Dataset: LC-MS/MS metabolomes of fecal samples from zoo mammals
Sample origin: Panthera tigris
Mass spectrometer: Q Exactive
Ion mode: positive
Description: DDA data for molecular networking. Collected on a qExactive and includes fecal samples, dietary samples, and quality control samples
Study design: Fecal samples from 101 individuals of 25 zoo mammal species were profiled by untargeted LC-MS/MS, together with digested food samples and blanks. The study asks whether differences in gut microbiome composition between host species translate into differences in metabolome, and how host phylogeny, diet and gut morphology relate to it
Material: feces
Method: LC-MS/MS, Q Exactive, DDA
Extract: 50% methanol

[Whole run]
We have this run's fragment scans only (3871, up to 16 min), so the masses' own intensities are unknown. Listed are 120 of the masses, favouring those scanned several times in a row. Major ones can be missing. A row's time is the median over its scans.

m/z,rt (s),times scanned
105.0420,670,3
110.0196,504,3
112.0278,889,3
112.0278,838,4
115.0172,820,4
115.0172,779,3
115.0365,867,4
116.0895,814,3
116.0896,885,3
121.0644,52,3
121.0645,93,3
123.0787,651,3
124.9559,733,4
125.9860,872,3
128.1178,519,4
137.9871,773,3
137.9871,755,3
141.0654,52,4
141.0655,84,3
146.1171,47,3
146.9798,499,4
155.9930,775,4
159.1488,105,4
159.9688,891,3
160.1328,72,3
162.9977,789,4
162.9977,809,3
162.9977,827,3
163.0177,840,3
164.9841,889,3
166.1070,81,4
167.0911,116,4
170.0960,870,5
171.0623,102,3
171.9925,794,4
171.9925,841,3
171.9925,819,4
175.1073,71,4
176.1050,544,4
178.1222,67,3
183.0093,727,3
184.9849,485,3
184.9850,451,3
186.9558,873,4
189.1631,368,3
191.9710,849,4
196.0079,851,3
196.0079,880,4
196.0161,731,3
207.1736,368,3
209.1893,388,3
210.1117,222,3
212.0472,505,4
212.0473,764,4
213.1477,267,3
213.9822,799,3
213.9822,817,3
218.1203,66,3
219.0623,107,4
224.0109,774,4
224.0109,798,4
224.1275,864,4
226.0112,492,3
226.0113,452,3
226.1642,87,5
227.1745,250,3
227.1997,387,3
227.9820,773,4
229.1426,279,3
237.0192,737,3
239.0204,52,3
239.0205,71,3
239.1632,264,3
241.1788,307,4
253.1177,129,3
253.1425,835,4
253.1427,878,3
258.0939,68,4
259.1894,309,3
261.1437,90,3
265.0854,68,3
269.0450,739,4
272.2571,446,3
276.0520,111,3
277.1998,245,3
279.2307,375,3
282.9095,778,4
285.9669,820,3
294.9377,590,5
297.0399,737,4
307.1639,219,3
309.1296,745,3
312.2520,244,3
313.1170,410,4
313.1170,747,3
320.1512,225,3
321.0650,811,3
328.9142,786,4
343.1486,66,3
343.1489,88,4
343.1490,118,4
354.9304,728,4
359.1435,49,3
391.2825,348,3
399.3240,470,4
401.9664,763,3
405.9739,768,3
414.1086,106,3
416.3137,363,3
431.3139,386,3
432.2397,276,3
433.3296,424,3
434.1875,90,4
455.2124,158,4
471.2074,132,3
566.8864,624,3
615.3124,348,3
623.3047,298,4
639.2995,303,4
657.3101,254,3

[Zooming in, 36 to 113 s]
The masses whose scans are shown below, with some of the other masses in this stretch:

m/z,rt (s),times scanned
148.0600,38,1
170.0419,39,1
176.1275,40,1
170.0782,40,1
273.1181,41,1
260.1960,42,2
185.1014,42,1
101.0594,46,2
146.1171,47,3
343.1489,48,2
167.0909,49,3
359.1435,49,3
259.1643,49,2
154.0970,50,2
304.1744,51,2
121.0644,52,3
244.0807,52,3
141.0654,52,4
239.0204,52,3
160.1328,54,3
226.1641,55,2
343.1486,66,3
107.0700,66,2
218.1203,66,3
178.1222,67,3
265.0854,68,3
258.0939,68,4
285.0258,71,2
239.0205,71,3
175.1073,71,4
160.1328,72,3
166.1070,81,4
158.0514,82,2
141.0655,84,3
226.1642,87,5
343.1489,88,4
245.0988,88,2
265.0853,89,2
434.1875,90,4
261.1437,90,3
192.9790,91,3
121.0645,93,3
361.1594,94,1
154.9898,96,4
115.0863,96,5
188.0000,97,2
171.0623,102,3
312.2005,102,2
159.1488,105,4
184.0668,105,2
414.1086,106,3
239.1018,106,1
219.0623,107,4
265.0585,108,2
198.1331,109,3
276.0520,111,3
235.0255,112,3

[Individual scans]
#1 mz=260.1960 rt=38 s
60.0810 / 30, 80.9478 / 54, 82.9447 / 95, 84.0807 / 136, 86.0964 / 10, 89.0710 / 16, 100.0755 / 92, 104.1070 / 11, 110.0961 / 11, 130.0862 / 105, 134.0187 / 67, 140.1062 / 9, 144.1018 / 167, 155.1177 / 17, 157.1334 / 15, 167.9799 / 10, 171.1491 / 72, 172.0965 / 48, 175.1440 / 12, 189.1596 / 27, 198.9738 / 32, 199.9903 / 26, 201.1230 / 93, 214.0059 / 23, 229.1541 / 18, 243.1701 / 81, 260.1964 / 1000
Ion C12H26N3O3+, likely [M]+ of C12H26N3O3; structure open.
Chance of each structure for C12H26N3O3 [M]+: C[N+](C)(C)CCCCC(NC(=O)CCN)C(=O)O (in silico): 16%; none of these: 84%

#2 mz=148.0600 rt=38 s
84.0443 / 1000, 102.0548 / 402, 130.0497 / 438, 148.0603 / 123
Neutral formula C5H9NO4 ([M+H]+); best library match glutamic acid, SMILES NC(CCC(=O)O)C(=O)O.

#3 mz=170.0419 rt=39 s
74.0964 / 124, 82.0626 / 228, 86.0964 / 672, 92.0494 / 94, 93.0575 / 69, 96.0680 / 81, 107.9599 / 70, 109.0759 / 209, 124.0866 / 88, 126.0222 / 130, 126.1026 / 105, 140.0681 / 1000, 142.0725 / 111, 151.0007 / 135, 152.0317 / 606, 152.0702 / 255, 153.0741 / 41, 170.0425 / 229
Comes out with scan 2, and together they fit one molecule, C5H9NO4, as [M+H]+ there and [M+Na]+ here. So this ion is probably C5H9NNaO4+.

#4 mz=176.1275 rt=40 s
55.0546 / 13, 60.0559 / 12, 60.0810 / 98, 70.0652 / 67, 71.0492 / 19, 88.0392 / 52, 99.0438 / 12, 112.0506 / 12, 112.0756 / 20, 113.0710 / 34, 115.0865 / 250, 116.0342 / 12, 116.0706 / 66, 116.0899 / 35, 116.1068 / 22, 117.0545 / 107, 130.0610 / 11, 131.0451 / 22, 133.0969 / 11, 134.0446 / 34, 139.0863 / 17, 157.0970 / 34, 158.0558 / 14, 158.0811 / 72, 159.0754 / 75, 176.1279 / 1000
Mass differences fit C3H9N to 117.0545. Ion C8H18NO3+, likely [M+H]+ of C8H17NO3; structure open.

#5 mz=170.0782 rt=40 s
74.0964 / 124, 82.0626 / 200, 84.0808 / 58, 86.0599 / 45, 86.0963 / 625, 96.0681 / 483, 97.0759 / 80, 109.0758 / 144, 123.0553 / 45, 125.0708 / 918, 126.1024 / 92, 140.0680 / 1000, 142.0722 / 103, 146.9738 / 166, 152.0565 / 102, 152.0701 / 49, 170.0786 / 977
Mass differences fit CH2O to 140.0680. Ion formula probably C6H13NNaO3+.
Chance of each structure for C6H13NO3 [M+Na]+: Afegostat, OCC1CNCC(O)C1O: 15%; 3-hydroxy-2-(methylamino)pentanoic acid, CCC(O)C(NC)C(=O)O: 4%; none of these: 81%

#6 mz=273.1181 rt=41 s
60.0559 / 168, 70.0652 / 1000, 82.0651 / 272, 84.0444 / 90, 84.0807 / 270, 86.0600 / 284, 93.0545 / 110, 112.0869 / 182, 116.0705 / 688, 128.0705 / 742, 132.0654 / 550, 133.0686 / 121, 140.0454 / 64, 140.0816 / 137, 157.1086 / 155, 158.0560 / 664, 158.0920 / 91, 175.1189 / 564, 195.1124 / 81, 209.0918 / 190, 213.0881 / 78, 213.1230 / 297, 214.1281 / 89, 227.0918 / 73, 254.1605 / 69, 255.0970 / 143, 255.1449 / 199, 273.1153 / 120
Ion formula probably C10H17N4O5+.
Chance of each structure for C10H18N4O6 [M+H-H2O]+: Argininosuccinic acid, N=C(NCCCC(N)C(=O)O)NC(CC(=O)O)C(=O)O: 28%; none of these: 72%

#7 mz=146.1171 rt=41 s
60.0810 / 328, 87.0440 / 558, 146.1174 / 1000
Mass differences fit C3H9N to 87.0440. The ion is C7H16NO2+.
Chance of each structure for C7H16NO2 [M]+: Deoxycarnitine, C[N+](C)(C)CCCC(=O)O: 41%; Acetylcholine, CC(=O)OCC[N+](C)(C)C: 32%; none of these: 27%

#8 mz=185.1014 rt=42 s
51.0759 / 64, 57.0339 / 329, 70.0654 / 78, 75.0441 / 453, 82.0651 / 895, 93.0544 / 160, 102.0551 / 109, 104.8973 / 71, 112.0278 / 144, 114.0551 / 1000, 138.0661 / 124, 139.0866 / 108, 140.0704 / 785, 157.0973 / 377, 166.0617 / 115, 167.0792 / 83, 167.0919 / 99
Fragments with one fitting formula: 140.0704 C7H10NO2+, 138.0661 C6H8N3O+, 93.0544 C3H9O3+, 82.0651 C5H8N+, 57.0339 C3H5O+.

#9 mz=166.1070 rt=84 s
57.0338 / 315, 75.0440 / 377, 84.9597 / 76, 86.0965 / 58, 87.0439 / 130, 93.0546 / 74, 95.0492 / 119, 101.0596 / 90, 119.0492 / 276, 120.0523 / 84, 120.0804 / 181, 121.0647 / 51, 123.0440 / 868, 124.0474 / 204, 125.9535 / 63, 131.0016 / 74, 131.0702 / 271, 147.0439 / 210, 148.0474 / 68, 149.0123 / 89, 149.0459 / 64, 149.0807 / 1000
Mass differences fit NH3 to 149.0807, H2O + NH3 to 131.0702, C3H9NO2 to 75.0440. Ion C6H16NO4+, likely [M+NH4]+ of C6H12O4; structure open.
Chance of each structure for C6H12O4 [M+NH4]+: 2-(2-hydroxyethyl)-1,3-dioxan-5-ol, OCCC1OCC(O)CO1: 5%; 3-(oxiran-2-ylmethoxy)propane-1,2-diol, OCC(O)COCC1CO1: 4%; [5-(hydroxymethyl)-1,4-dioxan-2-yl]methanol, OCC1COC(CO)CO1: 3%; none of these: 88%

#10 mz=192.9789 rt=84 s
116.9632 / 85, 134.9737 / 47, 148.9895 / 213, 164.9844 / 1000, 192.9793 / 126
Reads as inorganic or metal-containing ion.

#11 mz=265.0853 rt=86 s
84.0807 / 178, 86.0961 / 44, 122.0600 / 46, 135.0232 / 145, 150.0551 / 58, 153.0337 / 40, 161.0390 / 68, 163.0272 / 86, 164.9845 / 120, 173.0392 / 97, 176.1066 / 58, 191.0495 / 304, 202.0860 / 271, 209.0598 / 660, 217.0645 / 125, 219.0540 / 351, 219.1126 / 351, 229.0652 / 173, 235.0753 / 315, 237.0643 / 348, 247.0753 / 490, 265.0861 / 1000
Reads as calcium adduct ion (CaC12H16N3Na+).

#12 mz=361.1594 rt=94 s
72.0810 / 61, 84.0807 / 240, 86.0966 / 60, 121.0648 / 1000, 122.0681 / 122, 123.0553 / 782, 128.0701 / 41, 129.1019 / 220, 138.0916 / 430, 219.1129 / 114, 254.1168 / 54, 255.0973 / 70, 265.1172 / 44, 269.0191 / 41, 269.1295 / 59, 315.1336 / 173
Ion formula probably C15H25N2O8+. This ion alone may not settle the call.

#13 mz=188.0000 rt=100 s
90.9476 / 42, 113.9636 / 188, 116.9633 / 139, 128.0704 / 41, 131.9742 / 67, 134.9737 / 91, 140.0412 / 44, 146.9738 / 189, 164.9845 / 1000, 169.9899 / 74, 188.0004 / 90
Reads as inorganic or metal-containing ion.

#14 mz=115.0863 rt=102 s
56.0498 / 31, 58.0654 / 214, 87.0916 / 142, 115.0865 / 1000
Mass differences fit CO to 87.0916. [M+H]+ of C5H10N2O; best candidate, uncertain: 1,3-Dimethyl-2-imidazolidinone, CN1CCN(C)C1=O.
Chance of each structure for C5H10N2O [M+H]+: 1,3-Dimethyl-2-imidazolidinone, CN1CCN(C)C1=O: 68%; 1-methylpiperazin-2-one, CN1CCNCC1=O: 7%; none of these: 25%

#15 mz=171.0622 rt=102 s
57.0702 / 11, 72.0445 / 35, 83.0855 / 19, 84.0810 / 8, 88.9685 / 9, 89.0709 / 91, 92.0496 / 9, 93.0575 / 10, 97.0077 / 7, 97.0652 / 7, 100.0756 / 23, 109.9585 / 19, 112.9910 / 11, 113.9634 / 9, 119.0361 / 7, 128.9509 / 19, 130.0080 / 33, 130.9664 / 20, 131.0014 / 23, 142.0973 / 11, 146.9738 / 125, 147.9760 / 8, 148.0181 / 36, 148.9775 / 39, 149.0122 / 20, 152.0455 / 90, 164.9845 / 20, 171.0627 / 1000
The ion is C6H12NaO4+. This ion alone may not settle the call.

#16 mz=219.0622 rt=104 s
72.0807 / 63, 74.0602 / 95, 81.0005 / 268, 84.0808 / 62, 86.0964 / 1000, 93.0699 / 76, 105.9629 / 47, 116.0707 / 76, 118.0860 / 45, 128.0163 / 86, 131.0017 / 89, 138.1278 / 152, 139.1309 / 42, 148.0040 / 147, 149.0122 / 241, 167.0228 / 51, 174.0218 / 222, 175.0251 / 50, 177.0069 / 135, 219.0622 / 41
Fragments with one fitting formula: 116.0707 C5H10NO2+, 93.0699 C7H9+, 86.0964 C5H12N+, 74.0602 C3H8NO+, 72.0807 C4H10N+. Commonly read as 86.0964 (leucine or isoleucine immonium), though other structures fit.

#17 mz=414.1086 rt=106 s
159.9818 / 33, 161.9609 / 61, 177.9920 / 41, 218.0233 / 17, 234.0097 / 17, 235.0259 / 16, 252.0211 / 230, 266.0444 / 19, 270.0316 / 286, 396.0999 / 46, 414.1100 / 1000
Reads as iron adduct ion (FeC15H31O7Cl+).

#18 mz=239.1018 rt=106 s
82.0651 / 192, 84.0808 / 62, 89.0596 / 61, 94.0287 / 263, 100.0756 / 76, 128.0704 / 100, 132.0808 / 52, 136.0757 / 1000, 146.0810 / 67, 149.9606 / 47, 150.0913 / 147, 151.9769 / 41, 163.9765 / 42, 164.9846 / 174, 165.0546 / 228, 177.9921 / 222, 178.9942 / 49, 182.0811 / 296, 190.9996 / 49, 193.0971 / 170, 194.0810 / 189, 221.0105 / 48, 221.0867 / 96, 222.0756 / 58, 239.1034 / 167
Mass differences fit CH3NO to 194.0810, CH2O2 to 193.0971. The ion is C11H15N2O4+. A better scan would help confirm this.

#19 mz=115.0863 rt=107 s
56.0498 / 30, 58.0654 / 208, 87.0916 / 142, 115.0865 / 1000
Mass differences fit CO to 87.0916. [M+H]+ of C5H10N2O; best candidate, uncertain: 1,3-Dimethyl-2-imidazolidinone, CN1CCN(C)C1=O.
Chance of each structure for C5H10N2O [M+H]+: 1,3-Dimethyl-2-imidazolidinone, CN1CCN(C)C1=O: 68%; 1-methylpiperazin-2-one, CN1CCNCC1=O: 7%; none of these: 25%

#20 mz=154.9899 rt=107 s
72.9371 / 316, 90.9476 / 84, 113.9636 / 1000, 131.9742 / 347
Reads as inorganic or metal-containing ion.

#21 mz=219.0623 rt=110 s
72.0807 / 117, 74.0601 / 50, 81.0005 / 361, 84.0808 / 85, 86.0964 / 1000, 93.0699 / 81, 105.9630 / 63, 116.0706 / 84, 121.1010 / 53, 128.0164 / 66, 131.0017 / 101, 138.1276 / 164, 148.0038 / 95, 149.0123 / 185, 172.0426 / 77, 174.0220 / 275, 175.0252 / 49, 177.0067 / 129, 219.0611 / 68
Fragments with one fitting formula: 116.0706 C5H10NO2+, 93.0699 C7H9+, 86.0964 C5H12N+, 84.0808 C5H10N+, 72.0807 C4H10N+. Commonly read as 86.0964 (leucine or isoleucine immonium), though other structures fit.

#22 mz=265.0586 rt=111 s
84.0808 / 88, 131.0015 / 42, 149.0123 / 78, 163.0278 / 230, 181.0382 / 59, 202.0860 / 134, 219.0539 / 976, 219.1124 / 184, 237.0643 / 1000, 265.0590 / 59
Reads as metal adduct ion.

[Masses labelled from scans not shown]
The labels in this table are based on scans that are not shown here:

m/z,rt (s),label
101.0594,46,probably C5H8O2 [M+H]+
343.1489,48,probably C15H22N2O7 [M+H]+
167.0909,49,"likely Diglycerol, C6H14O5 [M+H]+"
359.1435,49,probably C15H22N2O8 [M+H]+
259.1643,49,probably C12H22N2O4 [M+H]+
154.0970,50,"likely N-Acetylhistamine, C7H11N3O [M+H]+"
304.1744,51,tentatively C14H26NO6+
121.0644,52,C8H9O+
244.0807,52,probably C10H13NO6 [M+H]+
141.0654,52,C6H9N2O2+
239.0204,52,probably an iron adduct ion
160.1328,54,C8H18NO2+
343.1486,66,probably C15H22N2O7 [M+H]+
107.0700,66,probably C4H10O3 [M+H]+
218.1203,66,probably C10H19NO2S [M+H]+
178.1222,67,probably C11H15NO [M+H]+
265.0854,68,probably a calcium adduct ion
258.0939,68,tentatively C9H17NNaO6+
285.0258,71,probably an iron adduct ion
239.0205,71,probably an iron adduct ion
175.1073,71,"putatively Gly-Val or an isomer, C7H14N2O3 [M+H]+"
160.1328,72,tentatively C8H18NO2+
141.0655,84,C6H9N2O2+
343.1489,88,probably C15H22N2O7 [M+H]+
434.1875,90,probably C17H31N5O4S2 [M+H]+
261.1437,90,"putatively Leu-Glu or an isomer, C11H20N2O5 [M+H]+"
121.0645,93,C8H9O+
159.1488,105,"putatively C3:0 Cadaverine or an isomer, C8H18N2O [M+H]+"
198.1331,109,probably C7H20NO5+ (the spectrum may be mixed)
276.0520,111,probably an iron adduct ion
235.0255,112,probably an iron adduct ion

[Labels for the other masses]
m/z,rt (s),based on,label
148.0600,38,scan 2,"putatively glutamic acid, C5H9NO4 [M+H]+"
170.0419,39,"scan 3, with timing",probably [M+Na]+ of the molecule that gives 148.0600 (putatively glutamic acid)
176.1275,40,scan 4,probably C8H17NO3 [M+H]+
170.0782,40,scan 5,tentatively C6H13NNaO3+
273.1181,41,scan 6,tentatively C10H17N4O5+
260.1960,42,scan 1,probably C12H26N3O3 [M]+
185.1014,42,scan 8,not assigned
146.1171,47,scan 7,C7H16NO2+
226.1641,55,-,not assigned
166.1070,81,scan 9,probably C6H12O4 [M+NH4]+
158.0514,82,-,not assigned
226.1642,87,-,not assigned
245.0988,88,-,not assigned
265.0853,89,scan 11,probably a calcium adduct ion
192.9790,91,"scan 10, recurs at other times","probably an inorganic or metal-containing ion (perhaps background, or a peak's tail)"
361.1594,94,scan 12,tentatively C15H25N2O8+
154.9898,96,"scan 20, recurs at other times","probably an inorganic or metal-containing ion (perhaps background, or a peak's tail)"
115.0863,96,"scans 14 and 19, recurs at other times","tentatively 1,3-Dimethyl-2-imidazolidinone, C5H10N2O [M+H]+ (perhaps background, or a peak's tail)"
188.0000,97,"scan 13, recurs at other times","probably an inorganic or metal-containing ion (perhaps background, or a peak's tail)"
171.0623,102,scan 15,probably C6H12NaO4+
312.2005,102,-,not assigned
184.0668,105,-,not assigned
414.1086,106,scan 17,probably an iron adduct ion
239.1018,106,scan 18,probably C11H15N2O4+
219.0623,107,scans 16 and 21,not assigned
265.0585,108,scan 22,probably a metal adduct ion

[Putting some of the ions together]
- At 38 s, 2 masses probably come from one molecule, putatively glutamic acid (C5H9NO4): 148.0600 [M+H]+ and 170.0419 [M+Na]+.